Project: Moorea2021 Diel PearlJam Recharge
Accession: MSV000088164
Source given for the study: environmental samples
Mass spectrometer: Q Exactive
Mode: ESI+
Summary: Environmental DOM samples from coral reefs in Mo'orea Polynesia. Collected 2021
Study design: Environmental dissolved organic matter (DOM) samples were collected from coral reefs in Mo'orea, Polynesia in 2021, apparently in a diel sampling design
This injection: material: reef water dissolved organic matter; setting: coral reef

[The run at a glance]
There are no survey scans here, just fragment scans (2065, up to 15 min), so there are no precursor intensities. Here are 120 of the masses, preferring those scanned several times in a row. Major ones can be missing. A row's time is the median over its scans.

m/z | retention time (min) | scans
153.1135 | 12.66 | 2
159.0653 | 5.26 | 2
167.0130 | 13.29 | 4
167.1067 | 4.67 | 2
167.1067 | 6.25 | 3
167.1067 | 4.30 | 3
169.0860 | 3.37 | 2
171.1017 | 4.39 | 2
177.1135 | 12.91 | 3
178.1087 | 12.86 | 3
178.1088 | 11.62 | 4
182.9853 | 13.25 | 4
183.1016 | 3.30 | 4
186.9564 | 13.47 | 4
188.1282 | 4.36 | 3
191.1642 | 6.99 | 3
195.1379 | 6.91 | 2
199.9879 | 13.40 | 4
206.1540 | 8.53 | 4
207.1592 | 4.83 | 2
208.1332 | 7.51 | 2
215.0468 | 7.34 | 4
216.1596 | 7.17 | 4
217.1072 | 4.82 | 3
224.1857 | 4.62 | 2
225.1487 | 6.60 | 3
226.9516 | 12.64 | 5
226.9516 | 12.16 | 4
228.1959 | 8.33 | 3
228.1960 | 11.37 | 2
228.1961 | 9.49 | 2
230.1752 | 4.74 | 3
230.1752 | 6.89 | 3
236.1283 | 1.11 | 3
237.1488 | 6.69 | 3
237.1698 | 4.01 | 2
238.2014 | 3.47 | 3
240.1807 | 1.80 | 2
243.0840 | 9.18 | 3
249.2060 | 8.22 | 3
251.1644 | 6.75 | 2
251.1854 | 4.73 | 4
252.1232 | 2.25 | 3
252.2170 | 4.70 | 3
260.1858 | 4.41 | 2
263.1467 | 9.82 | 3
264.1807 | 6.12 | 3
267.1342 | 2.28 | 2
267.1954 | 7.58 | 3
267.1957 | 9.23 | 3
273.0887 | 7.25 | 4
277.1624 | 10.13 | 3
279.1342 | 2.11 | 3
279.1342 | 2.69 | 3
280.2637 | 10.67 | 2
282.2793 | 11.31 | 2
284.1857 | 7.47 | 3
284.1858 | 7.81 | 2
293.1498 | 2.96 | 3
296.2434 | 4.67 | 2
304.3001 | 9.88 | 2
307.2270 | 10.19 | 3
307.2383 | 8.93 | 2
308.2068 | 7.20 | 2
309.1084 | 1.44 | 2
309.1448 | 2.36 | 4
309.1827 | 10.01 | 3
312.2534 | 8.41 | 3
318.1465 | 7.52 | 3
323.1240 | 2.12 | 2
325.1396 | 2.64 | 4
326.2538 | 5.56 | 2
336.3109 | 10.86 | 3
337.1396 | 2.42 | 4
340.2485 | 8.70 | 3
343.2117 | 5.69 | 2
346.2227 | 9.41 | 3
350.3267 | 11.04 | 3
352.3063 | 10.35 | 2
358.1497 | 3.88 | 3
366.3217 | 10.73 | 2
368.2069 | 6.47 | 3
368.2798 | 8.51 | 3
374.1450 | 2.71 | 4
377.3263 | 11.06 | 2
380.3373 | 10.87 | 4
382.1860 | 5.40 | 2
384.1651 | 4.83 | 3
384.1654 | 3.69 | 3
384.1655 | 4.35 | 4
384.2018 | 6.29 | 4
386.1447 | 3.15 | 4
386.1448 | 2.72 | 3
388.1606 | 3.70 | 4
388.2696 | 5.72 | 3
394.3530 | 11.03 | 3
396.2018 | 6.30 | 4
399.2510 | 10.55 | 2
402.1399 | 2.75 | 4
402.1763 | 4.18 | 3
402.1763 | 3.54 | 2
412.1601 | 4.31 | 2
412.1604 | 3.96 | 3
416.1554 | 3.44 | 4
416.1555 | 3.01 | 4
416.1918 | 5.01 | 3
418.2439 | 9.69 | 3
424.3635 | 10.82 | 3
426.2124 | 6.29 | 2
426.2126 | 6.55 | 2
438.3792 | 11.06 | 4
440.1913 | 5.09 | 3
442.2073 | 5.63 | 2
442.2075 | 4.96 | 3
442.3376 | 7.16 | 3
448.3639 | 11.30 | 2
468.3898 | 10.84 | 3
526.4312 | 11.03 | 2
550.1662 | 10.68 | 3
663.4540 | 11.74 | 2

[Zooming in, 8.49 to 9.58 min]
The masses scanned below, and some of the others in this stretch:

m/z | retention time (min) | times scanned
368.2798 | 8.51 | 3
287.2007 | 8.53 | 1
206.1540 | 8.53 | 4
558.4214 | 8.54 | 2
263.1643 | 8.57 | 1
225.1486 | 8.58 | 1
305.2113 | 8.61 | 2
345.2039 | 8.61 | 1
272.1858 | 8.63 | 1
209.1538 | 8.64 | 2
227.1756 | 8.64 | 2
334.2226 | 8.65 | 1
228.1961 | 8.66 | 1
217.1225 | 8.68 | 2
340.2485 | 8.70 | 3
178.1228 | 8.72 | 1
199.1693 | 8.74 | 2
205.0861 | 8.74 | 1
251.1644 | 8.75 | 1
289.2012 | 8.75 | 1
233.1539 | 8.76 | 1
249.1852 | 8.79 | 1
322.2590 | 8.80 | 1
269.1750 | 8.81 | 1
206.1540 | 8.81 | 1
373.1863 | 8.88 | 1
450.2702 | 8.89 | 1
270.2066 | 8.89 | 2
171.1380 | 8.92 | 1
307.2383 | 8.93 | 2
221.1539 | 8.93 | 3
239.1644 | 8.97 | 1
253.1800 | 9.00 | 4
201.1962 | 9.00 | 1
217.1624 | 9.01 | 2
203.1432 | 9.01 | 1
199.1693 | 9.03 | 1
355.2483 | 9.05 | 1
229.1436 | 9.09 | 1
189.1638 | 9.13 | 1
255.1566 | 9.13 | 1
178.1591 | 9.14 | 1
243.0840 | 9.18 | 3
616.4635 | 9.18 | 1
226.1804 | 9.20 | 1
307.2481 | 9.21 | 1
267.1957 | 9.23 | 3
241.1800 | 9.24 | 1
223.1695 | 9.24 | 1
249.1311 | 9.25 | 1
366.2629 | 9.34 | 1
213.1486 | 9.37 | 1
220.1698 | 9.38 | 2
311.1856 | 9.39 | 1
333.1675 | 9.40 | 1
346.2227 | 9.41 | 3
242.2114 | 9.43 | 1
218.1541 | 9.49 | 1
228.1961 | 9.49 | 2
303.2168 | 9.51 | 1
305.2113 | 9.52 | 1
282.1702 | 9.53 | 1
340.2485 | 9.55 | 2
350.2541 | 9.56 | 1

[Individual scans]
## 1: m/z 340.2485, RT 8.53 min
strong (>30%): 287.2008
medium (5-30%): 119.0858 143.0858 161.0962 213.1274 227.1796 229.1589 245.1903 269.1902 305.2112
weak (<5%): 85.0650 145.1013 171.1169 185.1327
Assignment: C19H34NO4+; most likely C19H30O4 as [M+NH4]+. No structure assigned. (p = 0.99).
Peak formulas, by exact mass: 305.2112 = C19H29O3+ (loss of H2O + NH3) | 287.2008 = C19H27O2+ (loss of 2 H2O + NH3) | 269.1902 = C19H25O+ | 245.1903 = C17H25O+ | 229.1589 = C16H21O+ | 227.1796 = C17H23+ | 185.1327 = C14H17+ | 171.1169 = C13H15+ | 161.0962 = C11H13O+ | 145.1013 = C11H13+ | 143.0858 = C11H11+ | 119.0858 = C9H11+ | 85.0650 = C5H9O+

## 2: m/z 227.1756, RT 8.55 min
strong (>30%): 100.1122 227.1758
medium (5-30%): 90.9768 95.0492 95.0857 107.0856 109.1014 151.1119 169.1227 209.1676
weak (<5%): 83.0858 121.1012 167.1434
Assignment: Composition C12H23N2O2+; not identified further. (p = 0.99).
Peak formulas, by exact mass: 227.1758 = C12H23N2O2+ (precursor) | 169.1227 = C10H17O2+ (loss of C2H6N2) | 167.1434 = C11H19O+ (loss of CH4N2O) | 151.1119 = C10H15O+ (loss of C2H8N2O) | 121.1012 = C9H13+ (loss of C3H10N2O2) | 109.1014 = C8H13+ (loss of C4H10N2O2) | 107.0856 = C8H11+ (loss of C4H12N2O2) | 100.1122 = C6H14N+ (loss of C6H9NO2) | 95.0857 = C7H11+ (loss of C5H12N2O2) | 95.0492 = C6H7O+ (loss of C6H16N2O) | 83.0858 = C6H11+ (loss of C6H12N2O2)

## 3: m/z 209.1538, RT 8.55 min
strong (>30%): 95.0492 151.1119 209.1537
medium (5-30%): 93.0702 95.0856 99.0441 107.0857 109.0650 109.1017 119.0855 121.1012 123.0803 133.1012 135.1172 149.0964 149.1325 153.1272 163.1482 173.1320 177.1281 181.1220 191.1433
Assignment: C13H21O2+; most likely C13H20O2 as [M+H]+. No structure assigned. (p = 0.79).
Peak formulas, by exact mass: 209.1537 = C13H21O2+ (precursor) | 191.1433 = C13H19O+ (loss of H2O) | 181.1220 = C11H17O2+ (loss of C2H4) | 177.1281 = C12H17O+ (loss of CH4O) | 173.1320 = C13H17+ (loss of 2 H2O) | 163.1482 = C12H19+ (loss of CH2O2) | 153.1272 = C10H17O+ (loss of C3H4O) | 151.1119 = C10H15O+ (loss of C3H6O) | 149.1325 = C11H17+ (loss of C2H4O2) | 149.0964 = C10H13O+ (loss of C3H8O) | 135.1172 = C10H15+ (loss of C3H6O2) | 133.1012 = C10H13+ (loss of C3H8O2) | 123.0803 = C8H11O+ (loss of C5H10O) | 121.1012 = C9H13+ (loss of C4H8O2) | 119.0855 = C9H11+ (loss of C4H10O2) | 109.1017 = C8H13+ (loss of C5H8O2) | 109.0650 = C7H9O+ (loss of C6H12O) | 107.0857 = C8H11+ (loss of C5H10O2) | 99.0441 = C5H7O2+ (loss of C8H14) | 95.0856 = C7H11+ (loss of C6H10O2) | 95.0492 = C6H7O+ (loss of C7H14O) | 93.0702 = C7H9+ (loss of C6H12O2)

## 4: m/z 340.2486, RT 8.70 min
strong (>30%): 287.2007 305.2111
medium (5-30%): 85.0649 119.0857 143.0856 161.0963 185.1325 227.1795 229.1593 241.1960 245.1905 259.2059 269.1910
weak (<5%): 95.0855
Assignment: Composition C19H34NO4+; not identified further. (p = 1.00).
Peak formulas, by exact mass: 305.2111 = C19H29O3+ (loss of H2O + NH3) | 287.2007 = C19H27O2+ (loss of 2 H2O + NH3) | 269.1910 = C19H25O+ | 259.2059 = C18H27O+ | 245.1905 = C17H25O+ | 241.1960 = C18H25+ | 229.1593 = C16H21O+ | 227.1795 = C17H23+ | 185.1325 = C14H17+ | 161.0963 = C11H13O+ | 143.0856 = C11H11+ | 119.0857 = C9H11+ | 95.0855 = C7H11+ | 85.0649 = C5H9O+

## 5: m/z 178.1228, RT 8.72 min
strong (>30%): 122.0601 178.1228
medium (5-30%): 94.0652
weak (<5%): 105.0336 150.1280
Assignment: C11H16NO+; most likely C11H15NO as [M+H]+. No structure assigned. (p = 0.99). Class: Benzene and substituted derivatives.
Peak formulas, by exact mass: 178.1228 = C11H16NO+ (precursor) | 150.1280 = C10H16N+ (loss of CO) | 122.0601 = C7H8NO+ (loss of C4H8) | 105.0336 = C7H5O+ (loss of C4H11N) | 94.0652 = C6H8N+ (loss of C5H8O)

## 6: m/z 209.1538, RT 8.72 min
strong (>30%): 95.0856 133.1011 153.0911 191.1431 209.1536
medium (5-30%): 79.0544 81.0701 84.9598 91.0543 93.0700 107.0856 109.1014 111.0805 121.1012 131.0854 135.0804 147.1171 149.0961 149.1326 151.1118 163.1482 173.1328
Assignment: Composition C13H21O2+; not identified further. (p = 1.00).
Peak formulas, by exact mass: 209.1536 = C13H21O2+ (precursor) | 191.1431 = C13H19O+ (loss of H2O) | 173.1328 = C13H17+ (loss of 2 H2O) | 163.1482 = C12H19+ (loss of CH2O2) | 153.0911 = C9H13O2+ (loss of C4H8) | 151.1118 = C10H15O+ (loss of C3H6O) | 149.1326 = C11H17+ (loss of C2H4O2) | 149.0961 = C10H13O+ (loss of C3H8O) | 147.1171 = C11H15+ (loss of C2H6O2) | 135.0804 = C9H11O+ (loss of C4H10O) | 133.1011 = C10H13+ (loss of C3H8O2) | 131.0854 = C10H11+ | 121.1012 = C9H13+ (loss of C4H8O2) | 111.0805 = C7H11O+ (loss of C6H10O) | 109.1014 = C8H13+ (loss of C5H8O2) | 107.0856 = C8H11+ (loss of C5H10O2) | 95.0856 = C7H11+ (loss of C6H10O2) | 93.0700 = C7H9+ (loss of C6H12O2) | 91.0543 = C7H7+ (loss of C6H14O2) | 81.0701 = C6H9+ (loss of C7H12O2) | 79.0544 = C6H7+ (loss of C7H14O2)

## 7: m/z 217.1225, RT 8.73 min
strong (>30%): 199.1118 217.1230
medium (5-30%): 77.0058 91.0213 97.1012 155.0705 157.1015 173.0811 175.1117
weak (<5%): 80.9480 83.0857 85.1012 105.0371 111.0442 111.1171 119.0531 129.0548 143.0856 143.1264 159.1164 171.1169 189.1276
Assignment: Composition C14H17O2+; not identified further. (p = 0.99).
Peak formulas, by exact mass: 217.1230 = C14H17O2+ (precursor) | 199.1118 = C14H15O+ (loss of H2O) | 189.1276 = C13H17O+ (loss of CO) | 175.1117 = C12H15O+ (loss of C2H2O) | 171.1169 = C13H15+ (loss of CH2O2) | 159.1164 = C12H15+ (loss of C2H2O2) | 157.1015 = C12H13+ (loss of C2H4O2) | 143.0856 = C11H11+ (loss of C3H6O2) | 111.0442 = C6H7O2+ (loss of C8H10) | 97.1012 = C7H13+ (loss of C7H4O2) | 85.1012 = C6H13+ (loss of C8H4O2) | 83.0857 = C6H11+ (loss of C8H6O2)

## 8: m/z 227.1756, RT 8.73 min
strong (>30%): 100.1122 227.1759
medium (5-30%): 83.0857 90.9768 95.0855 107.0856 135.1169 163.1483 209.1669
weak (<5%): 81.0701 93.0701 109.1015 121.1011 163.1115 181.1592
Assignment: Composition C12H23N2O2+; not identified further. (p = 1.00).
Peak formulas, by exact mass: 227.1759 = C12H23N2O2+ (precursor) | 163.1115 = C11H15O+ | 135.1169 = C10H15+ (loss of C2H8N2O2) | 121.1011 = C9H13+ (loss of C3H10N2O2) | 109.1015 = C8H13+ (loss of C4H10N2O2) | 107.0856 = C8H11+ (loss of C4H12N2O2) | 100.1122 = C6H14N+ (loss of C6H9NO2) | 95.0855 = C7H11+ (loss of C5H12N2O2) | 93.0701 = C7H9+ (loss of C5H14N2O2) | 83.0857 = C6H11+ (loss of C6H12N2O2) | 81.0701 = C6H9+ (loss of C6H14N2O2)

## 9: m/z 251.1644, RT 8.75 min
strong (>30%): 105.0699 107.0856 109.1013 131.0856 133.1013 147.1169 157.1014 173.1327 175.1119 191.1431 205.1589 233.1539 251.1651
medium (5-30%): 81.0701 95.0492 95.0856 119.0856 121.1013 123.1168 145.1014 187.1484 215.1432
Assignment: Composition C15H23O3+; not identified further. (p = 1.00).
Peak formulas, by exact mass: 251.1651 = C15H23O3+ (precursor) | 233.1539 = C15H21O2+ (loss of H2O) | 215.1432 = C15H19O+ (loss of 2 H2O) | 205.1589 = C14H21O+ (loss of CH2O2) | 191.1431 = C13H19O+ (loss of C2H4O2) | 187.1484 = C14H19+ (loss of CH2O2 + H2O) | 175.1119 = C12H15O+ (loss of C3H8O2) | 173.1327 = C13H17+ (loss of C2H6O3) | 157.1014 = C12H13+ | 147.1169 = C11H15+ (loss of C4H8O3) | 145.1014 = C11H13+ (loss of C4H10O3) | 133.1013 = C10H13+ (loss of C5H10O3) | 131.0856 = C10H11+ (loss of C5H12O3) | 123.1168 = C9H15+ (loss of C6H8O3) | 121.1013 = C9H13+ (loss of C6H10O3) | 119.0856 = C9H11+ (loss of C6H12O3) | 109.1013 = C8H13+ (loss of C7H10O3) | 107.0856 = C8H11+ (loss of C7H12O3) | 105.0699 = C8H9+ (loss of C7H14O3) | 95.0856 = C7H11+ (loss of C8H12O3) | 95.0492 = C6H7O+ (loss of C9H16O2) | 81.0701 = C6H9+ (loss of C9H14O3)

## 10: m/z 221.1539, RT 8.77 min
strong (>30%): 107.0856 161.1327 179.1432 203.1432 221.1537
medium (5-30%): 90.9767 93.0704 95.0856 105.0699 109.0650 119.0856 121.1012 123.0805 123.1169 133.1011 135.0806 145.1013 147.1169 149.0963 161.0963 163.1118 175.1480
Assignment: Composition C14H21O2+; not identified further. (p = 1.00).
Peak formulas, by exact mass: 221.1537 = C14H21O2+ (precursor) | 203.1432 = C14H19O+ (loss of H2O) | 179.1432 = C12H19O+ (loss of C2H2O) | 175.1480 = C13H19+ (loss of CH2O2) | 163.1118 = C11H15O+ (loss of C3H6O) | 161.1327 = C12H17+ (loss of C2H4O2) | 161.0963 = C11H13O+ (loss of C3H8O) | 149.0963 = C10H13O+ (loss of C4H8O) | 147.1169 = C11H15+ (loss of C3H6O2) | 145.1013 = C11H13+ (loss of C3H8O2) | 135.0806 = C9H11O+ (loss of C5H10O) | 133.1011 = C10H13+ (loss of C4H8O2) | 123.1169 = C9H15+ (loss of C5H6O2) | 123.0805 = C8H11O+ (loss of C6H10O) | 121.1012 = C9H13+ (loss of C5H8O2) | 119.0856 = C9H11+ (loss of C5H10O2) | 109.0650 = C7H9O+ (loss of C7H12O) | 107.0856 = C8H11+ (loss of C6H10O2) | 105.0699 = C8H9+ (loss of C6H12O2) | 95.0856 = C7H11+ (loss of C7H10O2) | 93.0704 = C7H9+ (loss of C7H12O2)

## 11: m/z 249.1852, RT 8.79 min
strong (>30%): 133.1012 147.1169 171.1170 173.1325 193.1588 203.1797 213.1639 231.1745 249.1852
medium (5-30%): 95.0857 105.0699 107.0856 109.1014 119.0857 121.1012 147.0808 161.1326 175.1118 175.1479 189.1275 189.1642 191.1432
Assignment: C16H25O2+; most likely C16H24O2 as [M+H]+. No structure assigned. (p = 0.80).
Peak formulas, by exact mass: 249.1852 = C16H25O2+ (precursor) | 231.1745 = C16H23O+ (loss of H2O) | 213.1639 = C16H21+ (loss of 2 H2O) | 203.1797 = C15H23+ (loss of CH2O2) | 193.1588 = C13H21O+ (loss of C3H4O) | 191.1432 = C13H19O+ (loss of C3H6O) | 189.1642 = C14H21+ (loss of C2H4O2) | 189.1275 = C13H17O+ (loss of C3H8O) | 175.1479 = C13H19+ (loss of C3H6O2) | 175.1118 = C12H15O+ (loss of C4H10O) | 173.1325 = C13H17+ (loss of C3H8O2) | 171.1170 = C13H15+ | 161.1326 = C12H17+ (loss of C4H8O2) | 147.1169 = C11H15+ (loss of C5H10O2) | 147.0808 = C10H11O+ (loss of C6H14O) | 133.1012 = C10H13+ (loss of C6H12O2) | 121.1012 = C9H13+ (loss of C7H12O2) | 119.0857 = C9H11+ (loss of C7H14O2) | 109.1014 = C8H13+ (loss of C8H12O2) | 107.0856 = C8H11+ (loss of C8H14O2) | 105.0699 = C8H9+ (loss of C8H16O2) | 95.0857 = C7H11+ (loss of C9H14O2)

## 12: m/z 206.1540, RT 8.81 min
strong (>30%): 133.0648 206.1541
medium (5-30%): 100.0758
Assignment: C13H20NO+; most likely C13H19NO as [M+H]+. No structure assigned. (p = 0.99). Class: Benzene and substituted derivatives.
Peak formulas, by exact mass: 206.1541 = C13H20NO+ (precursor) | 133.0648 = C9H9O+ (loss of C4H11N) | 100.0758 = C5H10NO+ (loss of C8H10)

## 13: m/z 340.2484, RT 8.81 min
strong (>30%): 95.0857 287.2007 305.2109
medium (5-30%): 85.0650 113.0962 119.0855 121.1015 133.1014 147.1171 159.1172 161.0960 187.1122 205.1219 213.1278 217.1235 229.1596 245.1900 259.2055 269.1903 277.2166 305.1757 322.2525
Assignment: Composition C19H34NO4+; not identified further. (p = 0.99).
Peak formulas, by exact mass: 305.2109 = C19H29O3+ (loss of H2O + NH3) | 287.2007 = C19H27O2+ (loss of 2 H2O + NH3) | 277.2166 = C18H29O2+ (loss of CH5NO2) | 269.1903 = C19H25O+ | 259.2055 = C18H27O+ | 245.1900 = C17H25O+ | 229.1596 = C16H21O+ | 187.1122 = C13H15O+ | 161.0960 = C11H13O+ | 159.1172 = C12H15+ | 147.1171 = C11H15+ (loss of C8H19NO4) | 133.1014 = C10H13+ | 121.1015 = C9H13+ | 119.0855 = C9H11+ | 113.0962 = C7H13O+ | 95.0857 = C7H11+ | 85.0650 = C5H9O+

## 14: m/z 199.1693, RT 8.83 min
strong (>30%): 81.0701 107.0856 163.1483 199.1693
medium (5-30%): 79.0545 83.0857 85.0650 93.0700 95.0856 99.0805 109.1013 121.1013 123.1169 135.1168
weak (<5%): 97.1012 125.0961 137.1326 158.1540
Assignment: Composition C12H23O2+; not identified further. (p = 1.00).
Peak formulas, by exact mass: 199.1693 = C12H23O2+ (precursor) | 163.1483 = C12H19+ (loss of 2 H2O) | 137.1326 = C10H17+ (loss of C2H6O2) | 135.1168 = C10H15+ | 125.0961 = C8H13O+ (loss of C4H10O) | 123.1169 = C9H15+ (loss of C3H8O2) | 121.1013 = C9H13+ | 109.1013 = C8H13+ (loss of C4H10O2) | 107.0856 = C8H11+ | 99.0805 = C6H11O+ (loss of C6H12O) | 97.1012 = C7H13+ (loss of C5H10O2) | 95.0856 = C7H11+ (loss of C5H12O2) | 93.0700 = C7H9+ | 85.0650 = C5H9O+ (loss of C7H14O) | 83.0857 = C6H11+ (loss of C6H12O2) | 81.0701 = C6H9+ (loss of C6H14O2) | 79.0545 = C6H7+

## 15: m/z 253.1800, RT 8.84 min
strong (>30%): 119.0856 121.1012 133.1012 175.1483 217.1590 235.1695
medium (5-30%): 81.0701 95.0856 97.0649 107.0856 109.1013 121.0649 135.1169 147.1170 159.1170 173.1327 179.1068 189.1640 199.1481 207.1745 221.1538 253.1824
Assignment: Composition C15H25O3+; not identified further. (p = 1.00).
Peak formulas, by exact mass: 253.1824 = C15H25O3+ (precursor) | 235.1695 = C15H23O2+ (loss of H2O) | 221.1538 = C14H21O2+ (loss of CH4O) | 217.1590 = C15H21O+ (loss of 2 H2O) | 207.1745 = C14H23O+ (loss of CH2O2) | 199.1481 = C15H19+ (loss of 3 H2O) | 189.1640 = C14H21+ (loss of CH2O2 + H2O) | 179.1068 = C11H15O2+ (loss of C4H10O) | 175.1483 = C13H19+ (loss of C2H6O3) | 173.1327 = C13H17+ | 159.1170 = C12H15+ | 147.1170 = C11H15+ (loss of C4H10O3) | 135.1169 = C10H15+ (loss of C5H10O3) | 133.1012 = C10H13+ (loss of C5H12O3) | 121.1012 = C9H13+ (loss of C6H12O3) | 121.0649 = C8H9O+ (loss of C7H16O2) | 119.0856 = C9H11+ (loss of C6H14O3) | 109.1013 = C8H13+ (loss of C7H12O3) | 107.0856 = C8H11+ (loss of C7H14O3) | 97.0649 = C6H9O+ (loss of C9H16O2) | 95.0856 = C7H11+ (loss of C8H14O3) | 81.0701 = C6H9+ (loss of C9H16O3)

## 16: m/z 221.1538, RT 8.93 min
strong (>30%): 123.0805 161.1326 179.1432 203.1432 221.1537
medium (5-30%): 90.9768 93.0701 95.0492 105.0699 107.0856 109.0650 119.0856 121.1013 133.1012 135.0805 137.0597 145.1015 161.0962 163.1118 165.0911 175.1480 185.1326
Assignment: Composition C14H21O2+; not identified further. (p = 1.00).
Peak formulas, by exact mass: 221.1537 = C14H21O2+ (precursor) | 203.1432 = C14H19O+ (loss of H2O) | 185.1326 = C14H17+ (loss of 2 H2O) | 179.1432 = C12H19O+ (loss of C2H2O) | 175.1480 = C13H19+ (loss of CH2O2) | 165.0911 = C10H13O2+ (loss of C4H8) | 163.1118 = C11H15O+ (loss of C3H6O) | 161.1326 = C12H17+ (loss of C2H4O2) | 161.0962 = C11H13O+ (loss of C3H8O) | 145.1015 = C11H13+ (loss of C3H8O2) | 137.0597 = C8H9O2+ (loss of C6H12) | 135.0805 = C9H11O+ (loss of C5H10O) | 133.1012 = C10H13+ (loss of C4H8O2) | 123.0805 = C8H11O+ (loss of C6H10O) | 121.1013 = C9H13+ (loss of C5H8O2) | 119.0856 = C9H11+ (loss of C5H10O2) | 109.0650 = C7H9O+ (loss of C7H12O) | 107.0856 = C8H11+ (loss of C6H10O2) | 105.0699 = C8H9+ (loss of C6H12O2) | 95.0492 = C6H7O+ (loss of C8H14O) | 93.0701 = C7H9+ (loss of C7H12O2)

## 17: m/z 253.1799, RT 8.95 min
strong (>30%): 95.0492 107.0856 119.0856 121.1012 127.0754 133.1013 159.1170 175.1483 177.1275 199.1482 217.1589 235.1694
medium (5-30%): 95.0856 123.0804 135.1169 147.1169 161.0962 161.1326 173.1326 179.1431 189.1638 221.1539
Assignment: Composition C15H25O3+; not identified further. (p = 1.00).
Peak formulas, by exact mass: 235.1694 = C15H23O2+ (loss of H2O) | 221.1539 = C14H21O2+ (loss of CH4O) | 217.1589 = C15H21O+ (loss of 2 H2O) | 199.1482 = C15H19+ (loss of 3 H2O) | 189.1638 = C14H21+ (loss of CH2O2 + H2O) | 179.1431 = C12H19O+ (loss of C3H6O2) | 177.1275 = C12H17O+ (loss of C3H8O2) | 175.1483 = C13H19+ (loss of C2H6O3) | 173.1326 = C13H17+ | 161.1326 = C12H17+ (loss of C3H8O3) | 159.1170 = C12H15+ | 147.1169 = C11H15+ (loss of C4H10O3) | 135.1169 = C10H15+ (loss of C5H10O3) | 133.1013 = C10H13+ (loss of C5H12O3) | 127.0754 = C7H11O2+ (loss of C8H14O) | 123.0804 = C8H11O+ (loss of C7H14O2) | 121.1012 = C9H13+ (loss of C6H12O3) | 119.0856 = C9H11+ (loss of C6H14O3) | 107.0856 = C8H11+ (loss of C7H14O3) | 95.0856 = C7H11+ (loss of C8H14O3) | 95.0492 = C6H7O+ (loss of C9H18O2)

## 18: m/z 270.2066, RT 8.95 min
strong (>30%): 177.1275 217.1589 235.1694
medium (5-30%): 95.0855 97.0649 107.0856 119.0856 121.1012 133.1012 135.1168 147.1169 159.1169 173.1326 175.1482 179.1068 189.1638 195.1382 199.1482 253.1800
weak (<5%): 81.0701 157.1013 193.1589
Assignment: C15H28NO3+; most likely C15H24O3 as [M+NH4]+. No structure assigned. (p = 1.00).
Peak formulas, by exact mass: 253.1800 = C15H25O3+ (loss of NH3) | 235.1694 = C15H23O2+ (loss of H2O + NH3) | 217.1589 = C15H21O+ (loss of 2 H2O + NH3) | 199.1482 = C15H19+ | 195.1382 = C12H19O2+ (loss of C3H9NO) | 193.1589 = C13H21O+ (loss of C2H7NO2) | 189.1638 = C14H21+ | 177.1275 = C12H17O+ | 175.1482 = C13H19+ | 173.1326 = C13H17+ | 159.1169 = C12H15+ | 157.1013 = C12H13+ | 147.1169 = C11H15+ | 135.1168 = C10H15+ (loss of C5H13NO3) | 133.1012 = C10H13+ | 121.1012 = C9H13+ (loss of C6H15NO3) | 119.0856 = C9H11+ | 107.0856 = C8H11+ (loss of C7H17NO3) | 97.0649 = C6H9O+ (loss of C9H19NO2) | 95.0855 = C7H11+ (loss of C8H17NO3) | 81.0701 = C6H9+ (loss of C9H19NO3)

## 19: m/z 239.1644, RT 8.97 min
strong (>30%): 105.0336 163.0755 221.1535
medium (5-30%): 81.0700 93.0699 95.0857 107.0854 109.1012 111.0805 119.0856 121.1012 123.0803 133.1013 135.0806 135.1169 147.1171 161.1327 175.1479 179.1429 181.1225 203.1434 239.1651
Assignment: Composition C14H23O3+; not identified further. (p = 1.00).
Peak formulas, by exact mass: 239.1651 = C14H23O3+ (precursor) | 221.1535 = C14H21O2+ (loss of H2O) | 203.1434 = C14H19O+ (loss of 2 H2O) | 181.1225 = C11H17O2+ (loss of C3H6O) | 179.1429 = C12H19O+ (loss of C2H4O2) | 175.1479 = C13H19+ (loss of CH2O2 + H2O) | 161.1327 = C12H17+ (loss of C2H6O3) | 147.1171 = C11H15+ (loss of C3H8O3) | 135.1169 = C10H15+ (loss of C4H8O3) | 135.0806 = C9H11O+ (loss of C5H12O2) | 133.1013 = C10H13+ (loss of C4H10O3) | 123.0803 = C8H11O+ (loss of C6H12O2) | 121.1012 = C9H13+ (loss of C5H10O3) | 119.0856 = C9H11+ (loss of C5H12O3) | 111.0805 = C7H11O+ (loss of C7H12O2) | 109.1012 = C8H13+ (loss of C6H10O3) | 107.0854 = C8H11+ (loss of C6H12O3) | 105.0336 = C7H5O+ | 95.0857 = C7H11+ (loss of C7H12O3) | 93.0699 = C7H9+ (loss of C7H14O3) | 81.0700 = C6H9+ (loss of C8H14O3)

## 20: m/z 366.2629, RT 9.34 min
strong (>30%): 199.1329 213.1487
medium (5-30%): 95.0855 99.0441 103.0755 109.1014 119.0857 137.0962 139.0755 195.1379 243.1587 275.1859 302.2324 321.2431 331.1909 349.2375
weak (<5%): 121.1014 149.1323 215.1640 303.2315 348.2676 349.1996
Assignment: Tentative composition C19H37NNaO4+. Another ion of the same compound would help confirm this. (p = 0.59).
Peak formulas, by exact mass: 302.2324 = C16H32NO4+ (loss of C3H5Na) | 243.1587 = C13H23O4+ (loss of C6H14NNa) | 215.1640 = C12H23O3+ (loss of C7H14NNaO) | 213.1487 = C12H21O3+ (loss of C7H16NNaO) | 199.1329 = C11H19O3+ (loss of C8H18NNaO) | 195.1379 = C12H19O2+ | 149.1323 = C11H17+ | 139.0755 = C8H11O2+ | 137.0962 = C9H13O+ | 121.1014 = C9H13+ | 119.0857 = C9H11+ | 109.1014 = C8H13+ | 103.0755 = C5H11O2+ | 99.0441 = C5H7O2+ | 95.0855 = C7H11+

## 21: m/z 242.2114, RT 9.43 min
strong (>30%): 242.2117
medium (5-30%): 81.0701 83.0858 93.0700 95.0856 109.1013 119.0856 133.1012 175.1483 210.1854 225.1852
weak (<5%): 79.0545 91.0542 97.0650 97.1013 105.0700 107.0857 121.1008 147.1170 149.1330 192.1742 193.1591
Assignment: Composition C14H28NO2+; not identified further. (p = 1.00).
Peak formulas, by exact mass: 242.2117 = C14H28NO2+ (precursor) | 225.1852 = C14H25O2+ (loss of NH3) | 210.1854 = C13H24NO+ (loss of CH4O) | 193.1591 = C13H21O+ | 192.1742 = C13H22N+ | 175.1483 = C13H19+ | 149.1330 = C11H17+ | 147.1170 = C11H15+ | 133.1012 = C10H13+ | 121.1008 = C9H13+ | 119.0856 = C9H11+ | 109.1013 = C8H13+ (loss of C6H15NO2) | 107.0857 = C8H11+ | 105.0700 = C8H9+ | 97.1013 = C7H13+ (loss of C7H15NO2) | 97.0650 = C6H9O+ (loss of C8H19NO) | 95.0856 = C7H11+ (loss of C7H17NO2) | 93.0700 = C7H9+ | 91.0542 = C7H7+ | 83.0858 = C6H11+ (loss of C8H17NO2) | 81.0701 = C6H9+ (loss of C8H19NO2) | 79.0545 = C6H7+

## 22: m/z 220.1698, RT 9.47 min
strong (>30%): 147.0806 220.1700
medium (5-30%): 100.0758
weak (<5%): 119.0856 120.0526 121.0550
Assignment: C14H22NO+; most likely C14H21NO as [M+H]+. No structure assigned. (p = 0.99). Class: Benzene and substituted derivatives.
Peak formulas, by exact mass: 220.1700 = C14H22NO+ (precursor) | 147.0806 = C10H11O+ (loss of C4H11N) | 119.0856 = C9H11+ (loss of C5H11NO) | 100.0758 = C5H10NO+ (loss of C9H12)

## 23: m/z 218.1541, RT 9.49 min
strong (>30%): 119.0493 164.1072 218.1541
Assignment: C14H20NO+; most likely C14H19NO as [M+H]+. No structure assigned. (p = 0.98). Class: Benzene and substituted derivatives.
Peak formulas, by exact mass: 218.1541 = C14H20NO+ (precursor) | 164.1072 = C10H14NO+ (loss of C4H6) | 119.0493 = C8H7O+ (loss of C6H13N)

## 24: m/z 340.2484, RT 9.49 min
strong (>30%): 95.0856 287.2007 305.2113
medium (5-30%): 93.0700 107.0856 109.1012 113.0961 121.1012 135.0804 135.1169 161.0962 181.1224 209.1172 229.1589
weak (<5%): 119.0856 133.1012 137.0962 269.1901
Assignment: Composition C19H34NO4+; not identified further. (p = 1.00).
Peak formulas, by exact mass: 305.2113 = C19H29O3+ (loss of H2O + NH3) | 287.2007 = C19H27O2+ (loss of 2 H2O + NH3) | 269.1901 = C19H25O+ | 229.1589 = C16H21O+ | 209.1172 = C12H17O3+ (loss of C7H17NO) | 181.1224 = C11H17O2+ (loss of C8H17NO2) | 161.0962 = C11H13O+ | 137.0962 = C9H13O+ | 135.1169 = C10H15+ | 135.0804 = C9H11O+ | 133.1012 = C10H13+ | 121.1012 = C9H13+ | 119.0856 = C9H11+ | 113.0961 = C7H13O+ | 109.1012 = C8H13+ | 107.0856 = C8H11+ | 95.0856 = C7H11+ | 93.0700 = C7H9+

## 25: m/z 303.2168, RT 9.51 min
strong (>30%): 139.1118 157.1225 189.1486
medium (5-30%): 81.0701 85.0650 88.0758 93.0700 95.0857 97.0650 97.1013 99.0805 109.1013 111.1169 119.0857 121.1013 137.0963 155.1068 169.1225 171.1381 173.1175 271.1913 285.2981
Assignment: C16H31O5+; most likely C16H30O5 as [M+H]+. No structure assigned. (p = 0.90).
Peak formulas, by exact mass: 271.1913 = C15H27O4+ (loss of CH4O) | 189.1486 = C10H21O3+ (loss of C6H10O2) | 173.1175 = C9H17O3+ (loss of C7H14O2) | 171.1381 = C10H19O2+ (loss of C6H12O3) | 169.1225 = C10H17O2+ (loss of C6H14O3) | 157.1225 = C9H17O2+ (loss of C7H14O3) | 155.1068 = C9H15O2+ (loss of C7H16O3) | 139.1118 = C9H15O+ (loss of C7H16O4) | 137.0963 = C9H13O+ | 121.1013 = C9H13+ | 119.0857 = C9H11+ | 111.1169 = C8H15+ (loss of C8H16O5) | 109.1013 = C8H13+ (loss of C8H18O5) | 99.0805 = C6H11O+ | 97.1013 = C7H13+ | 97.0650 = C6H9O+ | 95.0857 = C7H11+ | 93.0700 = C7H9+ | 85.0650 = C5H9O+ | 81.0701 = C6H9+

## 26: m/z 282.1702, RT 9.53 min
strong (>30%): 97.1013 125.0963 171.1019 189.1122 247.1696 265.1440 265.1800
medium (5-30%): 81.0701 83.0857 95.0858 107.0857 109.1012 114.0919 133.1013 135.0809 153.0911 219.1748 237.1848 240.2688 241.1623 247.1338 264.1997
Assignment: C15H24NO4+; most likely C15H20O4 as [M+NH4]+. No structure assigned. (p = 0.94).
Peak formulas, by exact mass: 265.1440 = C15H21O4+ (loss of NH3) | 247.1338 = C15H19O3+ (loss of H2O + NH3) | 189.1122 = C9H17O4+ (loss of C6H7N) | 171.1019 = C9H15O3+ (loss of C6H9NO) | 153.0911 = C9H13O2+ (loss of C6H11NO2) | 135.0809 = C9H11O+ (loss of C6H13NO3) | 133.1013 = C10H13+ (loss of C5H11NO4) | 125.0963 = C8H13O+ (loss of C7H11NO3) | 109.1012 = C8H13+ (loss of C7H11NO4) | 107.0857 = C8H11+ (loss of C7H13NO4) | 97.1013 = C7H13+ (loss of C8H11NO4) | 95.0858 = C7H11+ (loss of C8H13NO4) | 83.0857 = C6H11+ (loss of C9H13NO4) | 81.0701 = C6H9+

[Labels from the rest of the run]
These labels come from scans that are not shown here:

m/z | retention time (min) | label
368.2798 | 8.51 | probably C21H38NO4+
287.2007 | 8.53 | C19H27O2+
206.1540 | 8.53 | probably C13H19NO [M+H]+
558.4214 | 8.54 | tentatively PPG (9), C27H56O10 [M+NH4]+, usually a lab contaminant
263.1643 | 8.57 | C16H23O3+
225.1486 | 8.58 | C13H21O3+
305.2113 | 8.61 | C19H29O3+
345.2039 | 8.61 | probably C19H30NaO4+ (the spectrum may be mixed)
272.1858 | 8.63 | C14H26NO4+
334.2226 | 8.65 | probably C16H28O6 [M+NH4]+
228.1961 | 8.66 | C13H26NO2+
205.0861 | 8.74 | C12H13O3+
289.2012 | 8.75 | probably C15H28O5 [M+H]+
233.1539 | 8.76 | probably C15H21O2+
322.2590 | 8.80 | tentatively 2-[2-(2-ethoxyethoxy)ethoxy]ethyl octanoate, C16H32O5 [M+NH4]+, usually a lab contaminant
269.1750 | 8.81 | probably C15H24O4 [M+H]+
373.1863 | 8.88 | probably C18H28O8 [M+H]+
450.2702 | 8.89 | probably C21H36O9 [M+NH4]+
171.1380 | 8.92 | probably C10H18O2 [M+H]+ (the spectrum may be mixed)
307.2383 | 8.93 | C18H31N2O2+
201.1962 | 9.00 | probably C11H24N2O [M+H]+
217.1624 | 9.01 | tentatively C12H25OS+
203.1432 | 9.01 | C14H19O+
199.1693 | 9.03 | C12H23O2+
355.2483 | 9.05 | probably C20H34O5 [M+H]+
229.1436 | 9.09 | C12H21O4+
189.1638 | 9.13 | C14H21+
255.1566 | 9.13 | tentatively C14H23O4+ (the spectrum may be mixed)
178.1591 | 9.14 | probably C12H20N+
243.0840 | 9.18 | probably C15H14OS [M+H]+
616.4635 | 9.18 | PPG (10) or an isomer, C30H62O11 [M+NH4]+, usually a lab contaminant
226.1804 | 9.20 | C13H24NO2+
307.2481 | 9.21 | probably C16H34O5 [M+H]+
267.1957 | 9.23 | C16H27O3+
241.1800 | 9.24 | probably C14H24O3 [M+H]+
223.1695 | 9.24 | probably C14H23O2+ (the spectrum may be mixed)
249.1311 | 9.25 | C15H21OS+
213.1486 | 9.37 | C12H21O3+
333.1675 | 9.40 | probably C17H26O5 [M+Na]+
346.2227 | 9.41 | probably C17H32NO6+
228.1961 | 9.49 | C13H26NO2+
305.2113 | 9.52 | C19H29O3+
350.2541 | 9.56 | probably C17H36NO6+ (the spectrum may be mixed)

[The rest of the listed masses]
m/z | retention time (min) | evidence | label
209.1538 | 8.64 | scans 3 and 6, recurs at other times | probably C13H20O2 [M+H]+ (perhaps background, or a peak's tail)
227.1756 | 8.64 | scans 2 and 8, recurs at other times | C12H23N2O2+ (perhaps background, or a peak's tail)
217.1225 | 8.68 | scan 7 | C14H17O2+
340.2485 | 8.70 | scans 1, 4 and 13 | probably C19H30O4 [M+NH4]+
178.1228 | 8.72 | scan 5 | probably C11H15NO [M+H]+
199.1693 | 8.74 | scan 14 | C12H23O2+
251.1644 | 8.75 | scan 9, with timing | probably [M+H-H2O]+ of the molecule that gives 269.1750 (C15H24O4)
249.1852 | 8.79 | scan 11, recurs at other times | probably C16H24O2 [M+H]+ (perhaps background, or a peak's tail)
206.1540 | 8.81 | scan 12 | probably C13H19NO [M+H]+
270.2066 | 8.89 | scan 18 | probably C15H24O3 [M+NH4]+
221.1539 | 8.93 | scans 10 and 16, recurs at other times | C14H21O2+ (perhaps background, or a peak's tail)
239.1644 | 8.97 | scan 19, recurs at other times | C14H23O3+ (perhaps background, or a peak's tail)
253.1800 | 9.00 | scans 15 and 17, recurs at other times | C15H25O3+ (perhaps background, or a peak's tail)
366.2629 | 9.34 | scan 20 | tentatively C19H37NNaO4+
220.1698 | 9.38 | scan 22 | probably C14H21NO [M+H]+
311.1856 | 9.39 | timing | probably [M+H]+ of the molecule that gives 333.1675 (C17H26O5)
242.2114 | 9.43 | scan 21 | C14H28NO2+
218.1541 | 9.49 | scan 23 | probably C14H19NO [M+H]+
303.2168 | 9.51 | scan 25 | probably C16H30O5 [M+H]+
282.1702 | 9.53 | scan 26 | probably C15H20O4 [M+NH4]+
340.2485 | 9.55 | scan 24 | C19H34NO4+

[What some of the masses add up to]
- At 8.81 min, 2 masses probably come from one molecule, C15H24O4: 269.1750 [M+H]+ and 251.1644 [M+H-H2O]+.
- At 9.40 min, 2 masses probably come from one molecule, C17H26O5: 333.1675 [M+Na]+ and 311.1856 [M+H]+.